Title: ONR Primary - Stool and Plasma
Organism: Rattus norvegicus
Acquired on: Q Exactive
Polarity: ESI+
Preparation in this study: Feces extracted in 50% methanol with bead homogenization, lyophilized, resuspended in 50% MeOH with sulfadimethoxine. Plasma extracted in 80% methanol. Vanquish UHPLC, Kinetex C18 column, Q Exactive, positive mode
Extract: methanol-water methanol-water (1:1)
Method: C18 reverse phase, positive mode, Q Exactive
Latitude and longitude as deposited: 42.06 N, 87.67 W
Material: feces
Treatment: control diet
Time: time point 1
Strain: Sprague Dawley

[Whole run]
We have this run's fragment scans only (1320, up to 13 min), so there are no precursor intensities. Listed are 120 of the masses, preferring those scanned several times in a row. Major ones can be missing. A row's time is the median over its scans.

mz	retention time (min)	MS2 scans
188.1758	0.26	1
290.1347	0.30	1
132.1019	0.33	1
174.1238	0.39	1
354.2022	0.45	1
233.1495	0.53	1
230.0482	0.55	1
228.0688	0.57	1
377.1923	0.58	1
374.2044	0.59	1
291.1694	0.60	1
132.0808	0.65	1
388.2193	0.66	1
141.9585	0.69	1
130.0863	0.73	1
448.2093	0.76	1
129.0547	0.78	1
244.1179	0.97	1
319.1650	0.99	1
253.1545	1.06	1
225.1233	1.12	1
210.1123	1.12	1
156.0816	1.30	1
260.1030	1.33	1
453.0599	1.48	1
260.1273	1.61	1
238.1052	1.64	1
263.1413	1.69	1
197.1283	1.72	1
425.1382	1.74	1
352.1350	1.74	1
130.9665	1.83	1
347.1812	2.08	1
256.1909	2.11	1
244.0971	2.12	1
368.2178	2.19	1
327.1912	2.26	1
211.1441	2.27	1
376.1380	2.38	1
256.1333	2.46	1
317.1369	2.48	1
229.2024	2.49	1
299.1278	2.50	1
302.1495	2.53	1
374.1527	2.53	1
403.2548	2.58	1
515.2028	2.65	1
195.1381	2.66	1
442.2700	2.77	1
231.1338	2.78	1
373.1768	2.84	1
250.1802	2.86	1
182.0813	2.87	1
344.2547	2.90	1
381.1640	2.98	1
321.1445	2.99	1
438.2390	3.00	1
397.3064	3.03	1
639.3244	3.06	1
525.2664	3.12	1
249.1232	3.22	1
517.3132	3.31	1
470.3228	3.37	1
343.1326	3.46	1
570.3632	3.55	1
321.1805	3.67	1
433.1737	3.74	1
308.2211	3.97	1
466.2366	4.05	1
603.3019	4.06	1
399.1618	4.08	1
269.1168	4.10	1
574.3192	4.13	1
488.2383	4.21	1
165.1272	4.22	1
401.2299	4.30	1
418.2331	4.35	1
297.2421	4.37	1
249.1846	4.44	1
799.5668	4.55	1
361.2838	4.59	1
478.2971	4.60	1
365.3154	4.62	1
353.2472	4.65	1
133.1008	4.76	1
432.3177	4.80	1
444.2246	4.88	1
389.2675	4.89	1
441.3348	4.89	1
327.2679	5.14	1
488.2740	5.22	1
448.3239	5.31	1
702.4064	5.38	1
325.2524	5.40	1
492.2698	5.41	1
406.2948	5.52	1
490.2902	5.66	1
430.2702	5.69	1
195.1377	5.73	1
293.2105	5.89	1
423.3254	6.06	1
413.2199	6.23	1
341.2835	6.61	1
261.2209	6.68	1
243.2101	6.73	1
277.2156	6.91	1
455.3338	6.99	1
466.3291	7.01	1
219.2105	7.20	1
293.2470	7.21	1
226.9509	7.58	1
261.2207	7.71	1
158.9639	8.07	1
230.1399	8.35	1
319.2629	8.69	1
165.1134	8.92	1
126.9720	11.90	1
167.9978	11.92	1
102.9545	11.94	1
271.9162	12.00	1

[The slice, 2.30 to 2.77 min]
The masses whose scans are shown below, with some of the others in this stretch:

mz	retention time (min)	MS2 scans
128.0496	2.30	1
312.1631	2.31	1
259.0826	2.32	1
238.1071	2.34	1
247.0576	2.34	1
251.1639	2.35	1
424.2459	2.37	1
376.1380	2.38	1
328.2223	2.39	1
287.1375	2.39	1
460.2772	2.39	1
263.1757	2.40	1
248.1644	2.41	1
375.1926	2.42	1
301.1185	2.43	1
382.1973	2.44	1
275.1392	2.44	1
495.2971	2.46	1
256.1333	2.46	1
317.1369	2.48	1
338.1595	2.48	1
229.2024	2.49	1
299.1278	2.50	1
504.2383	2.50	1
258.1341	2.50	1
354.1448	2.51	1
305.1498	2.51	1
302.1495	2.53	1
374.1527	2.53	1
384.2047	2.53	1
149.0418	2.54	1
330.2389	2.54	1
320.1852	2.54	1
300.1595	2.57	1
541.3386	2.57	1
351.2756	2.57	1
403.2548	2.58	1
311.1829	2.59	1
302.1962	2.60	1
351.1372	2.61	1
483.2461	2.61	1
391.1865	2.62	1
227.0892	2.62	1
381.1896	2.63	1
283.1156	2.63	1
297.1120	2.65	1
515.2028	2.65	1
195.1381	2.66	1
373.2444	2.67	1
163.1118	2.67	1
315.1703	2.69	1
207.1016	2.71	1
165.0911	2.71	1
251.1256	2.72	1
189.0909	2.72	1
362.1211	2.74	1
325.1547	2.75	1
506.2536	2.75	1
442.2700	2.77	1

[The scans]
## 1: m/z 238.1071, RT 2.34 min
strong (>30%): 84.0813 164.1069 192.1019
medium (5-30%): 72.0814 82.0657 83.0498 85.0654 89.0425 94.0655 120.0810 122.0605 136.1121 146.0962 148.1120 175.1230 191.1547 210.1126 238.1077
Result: C12H16NO4+; most likely C12H15NO4 as [M+H]+. No structure assigned. Estimated probability 0.75.
Annotated peaks:
72.0814 = C4H10N+
82.0657 = C5H8N+
83.0498 = C5H7O+
84.0813 = C5H10N+
85.0654 = C5H9O+
94.0655 = C6H8N+
120.0810 = C8H10N+
122.0605 = C7H8NO+
136.1121 = C9H14N+
146.0962 = C10H12N+ (loss of C2H4O4)
148.1120 = C10H14N+ (loss of C2H2O4)
164.1069 = C10H14NO+ (loss of C2H2O3)
192.1019 = C11H14NO2+ (loss of CH2O2)
210.1126 = C11H16NO3+ (loss of CO)
238.1077 = precursor

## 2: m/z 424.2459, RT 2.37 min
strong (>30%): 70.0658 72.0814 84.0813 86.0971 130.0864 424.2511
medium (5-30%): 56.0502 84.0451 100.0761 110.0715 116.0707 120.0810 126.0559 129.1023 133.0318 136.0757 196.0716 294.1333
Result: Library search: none. Formula: undetermined. Low-mass fragments fit 130.0864 C6H12NO2+, 129.1023 C6H13N2O+, 126.0559 C6H8NO2+, 120.0810 C8H10N+, 116.0707 C5H10NO2+, 110.0715 C5H8N3+, 100.0761 C5H10NO+, 86.0971 C5H12N+, 84.0813 C5H10N+, 84.0451 C4H6NO+, 72.0814 C4H10N+, 70.0658 C4H8N+, 56.0502 C3H6N+. Often a marker: 120.0810 (phenylalanine immonium), 110.0715 (histidine immonium), 86.0971 (leucine or isoleucine immonium); isomers are possible.

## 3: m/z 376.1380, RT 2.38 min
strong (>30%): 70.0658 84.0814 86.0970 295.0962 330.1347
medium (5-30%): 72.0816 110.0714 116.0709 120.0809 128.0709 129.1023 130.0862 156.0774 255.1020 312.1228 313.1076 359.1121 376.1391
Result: Ion formula C19H22NO7+; adduct and structure open. Estimated probability 0.98.
Annotated peaks:
70.0658 = C4H8N+
72.0816 = C4H10N+
84.0814 = C5H10N+
86.0970 = C5H12N+
116.0709 = C5H10NO2+
120.0809 = C8H10N+
128.0709 = C6H10NO2+
130.0862 = C6H12NO2+
255.1020 = C16H15O3+
295.0962 = C18H15O4+
312.1228 = C18H18NO4+ (loss of CH2O2 + H2O)
313.1076 = C18H17O5+ (loss of CH5NO2)
330.1347 = C18H20NO5+ (loss of CH2O2)
359.1121 = C19H19O7+ (loss of NH3)
376.1391 = precursor

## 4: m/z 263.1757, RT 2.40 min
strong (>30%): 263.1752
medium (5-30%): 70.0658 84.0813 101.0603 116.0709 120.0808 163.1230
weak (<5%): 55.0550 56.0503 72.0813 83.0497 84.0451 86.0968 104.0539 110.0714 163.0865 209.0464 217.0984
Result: Ion formula C15H23N2O2+; adduct and structure open. Estimated probability 0.96.
Annotated peaks:
55.0550 = C4H7+
70.0658 = C4H8N+
72.0813 = C4H10N+
83.0497 = C5H7O+
84.0813 = C5H10N+
86.0968 = C5H12N+
101.0603 = C5H9O2+
116.0709 = C5H10NO2+
120.0808 = C8H10N+
163.0865 = C9H11N2O+
163.1230 = C10H15N2+
263.1752 = precursor
Possible structures (probability):
CN1CCCC1c1ccc[n+](CCCCC(=O)O)c1 as [M]+ (in silico): 0.10
5-hydroxy-1-(4-phenylpiperazin-1-yl)pentan-1-one, O=C(CCCCO)N1CCN(c2ccccc2)CC1 as [M+H]+: 0.05
O=C(CCCCO)N1CCCCC1c1cccnc1 as [M+H]+ (in silico): 0.03
not listed: 0.82

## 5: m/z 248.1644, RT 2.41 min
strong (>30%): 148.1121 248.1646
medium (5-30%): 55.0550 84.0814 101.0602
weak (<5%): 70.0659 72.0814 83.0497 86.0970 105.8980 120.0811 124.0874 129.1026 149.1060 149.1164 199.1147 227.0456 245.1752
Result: Ion formula C15H22NO2+; adduct and structure open. Estimated probability 1.00.
Annotated peaks:
55.0550 = C4H7+
70.0659 = C4H8N+
72.0814 = C4H10N+
83.0497 = C5H7O+
84.0814 = C5H10N+
86.0970 = C5H12N+
101.0602 = C5H9O2+
120.0811 = C8H10N+
148.1121 = C10H14N+
248.1646 = precursor

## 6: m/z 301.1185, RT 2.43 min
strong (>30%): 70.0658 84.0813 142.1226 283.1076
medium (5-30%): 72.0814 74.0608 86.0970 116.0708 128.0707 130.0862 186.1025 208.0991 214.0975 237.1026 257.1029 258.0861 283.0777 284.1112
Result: Best ion formula, uncertain: C16H17N2O4+. Estimated probability 0.58.
Annotated peaks:
70.0658 = C4H8N+
72.0814 = C4H10N+
74.0608 = C3H8NO+
84.0813 = C5H10N+
116.0708 = C5H10NO2+
128.0707 = C6H10NO2+
130.0862 = C6H12NO2+
208.0991 = C14H12N2+•
237.1026 = C15H13N2O+ (loss of CH2O2 + H2O)
283.1076 = C16H15N2O3+ (loss of H2O)

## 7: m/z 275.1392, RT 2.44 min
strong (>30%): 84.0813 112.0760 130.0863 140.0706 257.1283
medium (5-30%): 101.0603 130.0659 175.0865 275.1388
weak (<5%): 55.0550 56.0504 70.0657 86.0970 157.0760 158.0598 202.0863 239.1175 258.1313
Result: C15H19N2O3+; most likely C15H18N2O3 as [M+H]+. No structure assigned. Estimated probability 0.95.
Annotated peaks:
55.0550 = C4H7+
70.0657 = C4H8N+
84.0813 = C5H10N+
86.0970 = C5H12N+
101.0603 = C5H9O2+
112.0760 = C6H10NO+
130.0659 = C9H8N+
130.0863 = C6H12NO2+
140.0706 = C7H10NO2+
175.0865 = C10H11N2O+
239.1175 = C15H15N2O+ (loss of 2 H2O)
257.1283 = C15H17N2O2+ (loss of H2O)
275.1388 = precursor
Possible structures for C15H18N2O3 [M+H]+ (probability):
O=C(O)CCCCNCC(=O)c1c[nH]c2ccccc12 (in silico): 0.10
not listed: 0.90

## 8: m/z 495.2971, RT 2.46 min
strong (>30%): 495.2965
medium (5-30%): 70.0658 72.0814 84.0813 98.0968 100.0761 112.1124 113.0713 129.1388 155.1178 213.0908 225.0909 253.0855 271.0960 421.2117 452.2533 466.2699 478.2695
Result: C28H39N4O4+; most likely C28H38N4O4 as [M+H]+. No structure assigned. Estimated probability 0.96. Likely class: Macrolactams.
Annotated peaks:
70.0658 = C4H8N+
72.0814 = C4H10N+
84.0813 = C5H10N+
98.0968 = C6H12N+
100.0761 = C5H10NO+
112.1124 = C7H14N+
113.0713 = C5H9N2O+
129.1388 = C7H17N2+
155.1178 = C8H15N2O+
213.0908 = C14H13O2+
225.0909 = C15H13O2+
253.0855 = C16H13O3+
271.0960 = C16H15O4+
421.2117 = C25H29N2O4+ (loss of C3H10N2)
452.2533 = C26H34N3O4+ (loss of C2H5N)
466.2699 = C27H36N3O4+ (loss of CH3N)
478.2695 = C28H36N3O4+ (loss of NH3)
495.2965 = precursor
Possible structures for C28H38N4O4 [M+H]+ (probability):
O=C1CC2NCCCNCCCCN(CCCN1)C(=O)CCc1ccc(O)c(c1)Oc1ccc2cc1 (in silico): 0.17
O=C1CC2NCCCNCCCCN(CCCN1)C(=O)C(Cc1ccc(O)cc1)c1cc2ccc1O (in silico): 0.03
not listed: 0.80

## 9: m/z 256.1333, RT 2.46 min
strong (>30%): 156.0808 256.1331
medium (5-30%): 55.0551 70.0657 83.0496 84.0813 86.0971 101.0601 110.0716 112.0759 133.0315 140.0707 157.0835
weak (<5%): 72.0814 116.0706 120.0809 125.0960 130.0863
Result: C16H18NO2+; most likely C16H18NO2 as [M]+. No structure assigned. Estimated probability 0.86.
Annotated peaks:
55.0551 = C4H7+
70.0657 = C4H8N+
72.0814 = C4H10N+
83.0496 = C5H7O+
84.0813 = C5H10N+
86.0971 = C5H12N+
101.0601 = C5H9O2+
112.0759 = C6H10NO+
116.0706 = C5H10NO2+
120.0809 = C8H10N+
125.0960 = C8H13O+
130.0863 = C6H12NO2+
140.0707 = C7H10NO2+
156.0808 = C11H10N+
256.1331 = precursor
Possible structures for C16H18NO2 [M]+ (probability):
O=C(O)CCCC[n+]1ccc(-c2ccccc2)cc1 (in silico): 0.18
O=C(O)CCCC[n+]1cccc(-c2ccccc2)c1 (in silico): 0.03
not listed: 0.79

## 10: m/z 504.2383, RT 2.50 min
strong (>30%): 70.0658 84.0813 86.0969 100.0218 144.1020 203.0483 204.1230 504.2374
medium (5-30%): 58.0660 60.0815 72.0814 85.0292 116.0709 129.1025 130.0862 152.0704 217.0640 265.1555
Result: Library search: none. Formula: undetermined. Low-mass fragments fit 144.1020 C7H14NO2+, 129.1025 C6H13N2O+, 116.0709 C5H10NO2+, 86.0969 C5H12N+, 85.0292 C4H5O2+, 84.0813 C5H10N+, 72.0814 C4H10N+, 70.0658 C4H8N+, 60.0815 C3H10N+. Often a marker: 86.0969 (leucine or isoleucine immonium), 85.0292 (the acylcarnitine marker), 84.0813 (lysine or pipecolate immonium); isomers are possible.

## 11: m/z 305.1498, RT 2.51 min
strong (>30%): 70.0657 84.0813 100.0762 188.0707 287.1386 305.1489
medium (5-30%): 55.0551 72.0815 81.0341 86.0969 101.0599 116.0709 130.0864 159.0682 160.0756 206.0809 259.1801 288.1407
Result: Ion C16H21N2O4+; neutral C16H20N2O4, RDBE 8; structure open.
Annotated peaks:
55.0551 = C4H7+
70.0657 = C4H8N+
72.0815 = C4H10N+
81.0341 = C5H5O+
84.0813 = C5H10N+
86.0969 = C5H12N+
100.0762 = C5H10NO+
101.0599 = C5H9O2+
116.0709 = C5H10NO2+
130.0864 = C6H12NO2+
159.0682 = C10H9NO+•
160.0756 = C10H10NO+
188.0707 = C11H10NO2+
206.0809 = C11H12NO3+ (loss of C5H9NO)
287.1386 = C16H19N2O3+ (loss of H2O)
305.1489 = precursor

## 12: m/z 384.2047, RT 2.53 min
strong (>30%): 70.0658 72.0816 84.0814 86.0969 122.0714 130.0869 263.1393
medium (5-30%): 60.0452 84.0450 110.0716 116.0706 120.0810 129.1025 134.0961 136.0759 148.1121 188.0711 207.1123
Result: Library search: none. Formula: undetermined. Low-mass fragments fit 148.1121 C10H14N+, 136.0759 C8H10NO+, 134.0961 C9H12N+, 130.0869 C6H12NO2+, 129.1025 C6H13N2O+, 122.0714 C6H8N3+, 120.0810 C8H10N+, 116.0706 C5H10NO2+, 110.0716 C5H8N3+, 86.0969 C5H12N+, 84.0814 C5H10N+, 84.0450 C4H6NO+, 70.0658 C4H8N+. Often a marker: 110.0716 (histidine immonium), 86.0969 (leucine or isoleucine immonium), 84.0814 (lysine or pipecolate immonium); isomers are possible.

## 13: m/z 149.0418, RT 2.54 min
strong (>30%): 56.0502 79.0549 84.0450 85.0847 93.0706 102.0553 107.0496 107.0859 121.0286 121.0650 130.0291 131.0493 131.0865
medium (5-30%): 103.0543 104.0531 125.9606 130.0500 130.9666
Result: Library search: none. Formula: undetermined. Low-mass fragments fit 103.0543 C8H7+.

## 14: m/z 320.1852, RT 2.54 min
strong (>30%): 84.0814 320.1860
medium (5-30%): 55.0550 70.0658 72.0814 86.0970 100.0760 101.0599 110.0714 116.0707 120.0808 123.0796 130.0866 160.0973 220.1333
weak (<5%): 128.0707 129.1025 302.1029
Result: Ion formula C18H26NO4+; adduct and structure open. Estimated probability 0.94.
Annotated peaks:
55.0550 = C4H7+
70.0658 = C4H8N+
72.0814 = C4H10N+
84.0814 = C5H10N+
86.0970 = C5H12N+
100.0760 = C5H10NO+
101.0599 = C5H9O2+
116.0707 = C5H10NO2+
120.0808 = C8H10N+
128.0707 = C6H10NO2+
130.0866 = C6H12NO2+
160.0973 = C7H14NO3+
220.1333 = C13H18NO2+
320.1860 = precursor

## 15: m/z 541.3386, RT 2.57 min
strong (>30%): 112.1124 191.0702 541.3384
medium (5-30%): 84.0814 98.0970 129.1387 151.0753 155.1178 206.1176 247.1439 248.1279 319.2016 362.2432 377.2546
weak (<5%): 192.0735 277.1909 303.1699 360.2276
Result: C30H45N4O5+; most likely C30H44N4O5 as [M+H]+. No structure assigned. Estimated probability 0.90.
Annotated peaks:
84.0814 = C5H10N+
98.0970 = C6H12N+
112.1124 = C7H14N+
129.1387 = C7H17N2+
151.0753 = C9H11O2+
155.1178 = C8H15N2O+
191.0702 = C11H11O3+
206.1176 = C12H16NO2+
247.1439 = C14H19N2O2+
248.1279 = C14H18NO3+
277.1909 = C16H25N2O2+
303.1699 = C17H23N2O3+
319.2016 = C18H27N2O3+
362.2432 = C20H32N3O3+
377.2546 = C20H33N4O3+
541.3384 = precursor

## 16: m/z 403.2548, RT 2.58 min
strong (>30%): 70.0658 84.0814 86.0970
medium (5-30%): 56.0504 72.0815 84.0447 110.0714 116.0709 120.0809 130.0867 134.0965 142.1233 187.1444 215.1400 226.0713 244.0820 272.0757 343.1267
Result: C18H35N4O6+; most likely C18H34N4O6 as [M+H]+. No structure assigned. Estimated probability 0.76.
Annotated peaks:
56.0504 = C3H6N+
70.0658 = C4H8N+
72.0815 = C4H10N+
84.0447 = C4H6NO+
84.0814 = C5H10N+
86.0970 = C5H12N+
110.0714 = C5H8N3+
116.0709 = C5H10NO2+
120.0809 = C8H10N+
130.0867 = C6H12NO2+
134.0965 = C9H12N+
142.1233 = C8H16NO+
187.1444 = C9H19N2O2+
215.1400 = C10H19N2O3+
244.0820 = C10H14NO6+

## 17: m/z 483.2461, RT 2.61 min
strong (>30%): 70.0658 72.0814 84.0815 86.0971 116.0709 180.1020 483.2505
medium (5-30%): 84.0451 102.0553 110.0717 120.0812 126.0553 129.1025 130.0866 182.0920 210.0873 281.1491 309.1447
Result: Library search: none. Formula: undetermined. Low-mass fragments fit 130.0866 C6H12NO2+, 129.1025 C6H13N2O+, 126.0553 C6H8NO2+, 120.0812 C8H10N+, 116.0709 C5H10NO2+, 102.0553 C4H8NO2+, 86.0971 C5H12N+, 84.0815 C5H10N+, 84.0451 C4H6NO+, 72.0814 C4H10N+, 70.0658 C4H8N+. Often a marker: 86.0971 (leucine or isoleucine immonium), 84.0815 (lysine or pipecolate immonium), 70.0658 (proline immonium); isomers are possible.

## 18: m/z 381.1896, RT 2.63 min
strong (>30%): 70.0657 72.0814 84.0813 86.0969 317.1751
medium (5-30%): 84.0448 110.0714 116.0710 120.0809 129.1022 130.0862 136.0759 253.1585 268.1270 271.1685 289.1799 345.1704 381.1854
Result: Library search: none. Formula: undetermined. Losses from the precursor: 2 H2O to 345.1704, CH2O2 + H2O to 317.1751. Low-mass fragments fit 136.0759 C8H10NO+, 120.0809 C8H10N+, 116.0710 C5H10NO2+, 110.0714 C5H8N3+, 86.0969 C5H12N+, 84.0813 C5H10N+, 84.0448 C4H6NO+, 72.0814 C4H10N+, 70.0657 C4H8N+. Often a marker: 136.0759 (tyrosine immonium), 120.0809 (phenylalanine immonium), 86.0969 (leucine or isoleucine immonium); isomers are possible.

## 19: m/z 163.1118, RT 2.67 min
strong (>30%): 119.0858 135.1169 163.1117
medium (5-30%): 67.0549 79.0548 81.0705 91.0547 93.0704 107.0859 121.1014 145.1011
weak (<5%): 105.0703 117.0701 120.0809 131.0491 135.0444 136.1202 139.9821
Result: Ion formula C11H15O+; adduct and structure open. Estimated probability 1.00.
Annotated peaks:
67.0549 = C5H7+ (loss of C6H8O)
79.0548 = C6H7+ (loss of C5H8O)
81.0705 = C6H9+ (loss of C5H6O)
91.0547 = C7H7+ (loss of C4H8O)
93.0704 = C7H9+ (loss of C4H6O)
105.0703 = C8H9+ (loss of C3H6O)
107.0859 = C8H11+ (loss of C3H4O)
117.0701 = C9H9+ (loss of C2H6O)
119.0858 = C9H11+ (loss of C2H4O)
121.1014 = C9H13+ (loss of C2H2O)
135.1169 = C10H15+ (loss of CO)
145.1011 = C11H13+ (loss of H2O)
163.1117 = precursor

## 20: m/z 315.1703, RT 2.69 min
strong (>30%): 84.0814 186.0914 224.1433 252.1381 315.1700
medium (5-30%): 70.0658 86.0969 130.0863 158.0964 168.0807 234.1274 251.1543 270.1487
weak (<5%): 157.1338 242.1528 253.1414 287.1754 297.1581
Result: Ion formula C18H23N2O3+; adduct and structure open. Estimated probability 0.91.
Annotated peaks:
70.0658 = C4H8N+
84.0814 = C5H10N+
86.0969 = C5H12N+
130.0863 = C6H12NO2+
157.1338 = C8H17N2O+
158.0964 = C11H12N+
168.0807 = C12H10N+
186.0914 = C12H12NO+
224.1433 = C16H18N+ (loss of C2H5NO3)
234.1274 = C17H16N+
251.1543 = C17H19N2+ (loss of CH2O2 + H2O)
252.1381 = C17H18NO+ (loss of CH5NO2)
270.1487 = C17H20NO2+ (loss of CH3NO)
287.1754 = C17H23N2O2+ (loss of CO)
315.1700 = precursor

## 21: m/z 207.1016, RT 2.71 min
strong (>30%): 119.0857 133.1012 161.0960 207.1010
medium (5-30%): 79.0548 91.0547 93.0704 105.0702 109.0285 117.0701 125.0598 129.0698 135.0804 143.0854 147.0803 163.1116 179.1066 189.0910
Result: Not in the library, but it fragments like 2-Methyl-3-methoxy-4-phenylbutyric acid (COC(Cc1ccccc1)C(C)C(=O)O) offset by -2.0157 = -H2. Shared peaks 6, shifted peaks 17. That gives C12H14O3 ([M+H]+). The scaffold is a hypothesis.
Annotated peaks:
79.0548 = C6H7+
91.0547 = C7H7+
93.0704 = C7H9+
105.0702 = C8H9+
117.0701 = C9H9+ (loss of C3H6O3)
119.0857 = C9H11+ (loss of C3H4O3)
129.0698 = C10H9+ (loss of C2H6O3)
133.1012 = C10H13+ (loss of C2H2O3)
143.0854 = C11H11+ (loss of CH2O2 + H2O)
147.0803 = C10H11O+ (loss of C2H4O2)
161.0960 = C11H13O+ (loss of CH2O2)
163.1116 = C11H15O+ (loss of CO2)
179.1066 = C11H15O2+ (loss of CO)
189.0910 = C12H13O2+ (loss of H2O)
207.1010 = precursor

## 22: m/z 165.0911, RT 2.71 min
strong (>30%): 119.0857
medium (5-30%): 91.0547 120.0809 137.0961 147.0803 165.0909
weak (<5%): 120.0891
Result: Ion formula C10H13O2+; adduct and structure open. Estimated probability 1.00.
Annotated peaks:
91.0547 = C7H7+ (loss of C3H6O2)
119.0857 = C9H11+ (loss of CH2O2)
137.0961 = C9H13O+ (loss of CO)
147.0803 = C10H11O+ (loss of H2O)
165.0909 = precursor

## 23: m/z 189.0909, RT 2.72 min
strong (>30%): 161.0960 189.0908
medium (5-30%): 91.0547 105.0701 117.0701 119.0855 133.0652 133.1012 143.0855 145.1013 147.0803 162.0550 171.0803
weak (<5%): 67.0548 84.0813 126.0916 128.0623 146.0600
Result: Appears at about the same time as scan 21, and together they fit one molecule, C12H14O3, as [M+H]+ there and [M+H-H2O]+ here. The ion is then C12H13O2+.
Annotated peaks:
91.0547 = C7H7+ (loss of C5H6O2)
105.0701 = C8H9+ (loss of C4H4O2)
117.0701 = C9H9+ (loss of C3H4O2)
119.0855 = C9H11+ (loss of C3H2O2)
133.0652 = C9H9O+ (loss of C3H4O)
133.1012 = C10H13+ (loss of C2O2)
143.0855 = C11H11+ (loss of CH2O2)
145.1013 = C11H13+ (loss of CO2)
147.0803 = C10H11O+ (loss of C2H2O)
161.0960 = C11H13O+ (loss of CO)
171.0803 = C12H11O+ (loss of H2O)
189.0908 = precursor

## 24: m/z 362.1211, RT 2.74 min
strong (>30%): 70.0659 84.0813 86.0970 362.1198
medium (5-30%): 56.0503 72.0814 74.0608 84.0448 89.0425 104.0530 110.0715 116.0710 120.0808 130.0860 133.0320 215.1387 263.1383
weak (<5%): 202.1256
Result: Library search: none. Ranked ion formulas (unconfirmed): C22H20NO2S+, score 0.12. Low-mass fragments fit 120.0808 C8H10N+, 116.0710 C5H10NO2+, 110.0715 C5H8N3+, 86.0970 C5H12N+, 84.0813 C5H10N+, 84.0448 C4H6NO+, 74.0608 C3H8NO+, 72.0814 C4H10N+, 70.0659 C4H8N+, 56.0503 C3H6N+. Often a marker: 120.0808 (phenylalanine immonium), 110.0715 (histidine immonium), 86.0970 (leucine or isoleucine immonium); isomers are possible.

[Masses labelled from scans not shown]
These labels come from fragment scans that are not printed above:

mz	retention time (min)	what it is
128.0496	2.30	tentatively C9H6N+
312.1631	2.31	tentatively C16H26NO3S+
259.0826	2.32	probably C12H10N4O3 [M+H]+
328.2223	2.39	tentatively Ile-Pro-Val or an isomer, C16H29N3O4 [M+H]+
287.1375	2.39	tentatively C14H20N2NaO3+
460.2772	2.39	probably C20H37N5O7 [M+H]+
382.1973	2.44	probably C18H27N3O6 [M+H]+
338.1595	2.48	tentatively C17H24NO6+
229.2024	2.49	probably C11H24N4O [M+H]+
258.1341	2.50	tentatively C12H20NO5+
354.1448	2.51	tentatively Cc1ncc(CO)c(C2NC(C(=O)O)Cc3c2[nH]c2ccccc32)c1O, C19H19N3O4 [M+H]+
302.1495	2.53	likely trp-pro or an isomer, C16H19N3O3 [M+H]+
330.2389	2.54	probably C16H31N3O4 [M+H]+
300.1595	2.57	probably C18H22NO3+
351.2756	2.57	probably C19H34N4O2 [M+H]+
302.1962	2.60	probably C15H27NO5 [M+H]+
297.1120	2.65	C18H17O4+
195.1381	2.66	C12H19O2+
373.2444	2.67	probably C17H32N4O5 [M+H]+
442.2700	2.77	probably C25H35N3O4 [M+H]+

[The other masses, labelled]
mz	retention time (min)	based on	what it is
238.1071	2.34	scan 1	probably C12H15NO4 [M+H]+
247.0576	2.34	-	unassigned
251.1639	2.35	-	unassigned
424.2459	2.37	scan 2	unassigned
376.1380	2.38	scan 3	C19H22NO7+
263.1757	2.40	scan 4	C15H23N2O2+
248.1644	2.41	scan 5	C15H22NO2+
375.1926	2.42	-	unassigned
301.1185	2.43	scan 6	tentatively C16H17N2O4+
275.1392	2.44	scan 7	probably C15H18N2O3 [M+H]+
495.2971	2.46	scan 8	probably C28H38N4O4 [M+H]+
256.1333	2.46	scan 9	probably C16H18NO2 [M]+
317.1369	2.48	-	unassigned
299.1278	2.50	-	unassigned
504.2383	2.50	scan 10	unassigned
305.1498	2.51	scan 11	C16H21N2O4+
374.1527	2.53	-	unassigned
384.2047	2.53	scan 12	unassigned
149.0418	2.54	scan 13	unassigned
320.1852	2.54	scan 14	C18H26NO4+
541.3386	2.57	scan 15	probably C30H44N4O5 [M+H]+
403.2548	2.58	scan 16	probably C18H34N4O6 [M+H]+
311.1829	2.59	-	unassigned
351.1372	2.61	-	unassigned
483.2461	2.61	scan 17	unassigned
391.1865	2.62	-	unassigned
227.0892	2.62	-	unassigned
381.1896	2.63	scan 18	unassigned
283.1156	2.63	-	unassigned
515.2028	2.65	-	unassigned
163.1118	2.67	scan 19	C11H15O+
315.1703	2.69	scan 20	C18H23N2O3+
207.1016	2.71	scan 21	probably C12H14O3 [M+H]+
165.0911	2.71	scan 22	C10H13O2+
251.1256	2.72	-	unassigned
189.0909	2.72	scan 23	C12H13O2+
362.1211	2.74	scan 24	unassigned
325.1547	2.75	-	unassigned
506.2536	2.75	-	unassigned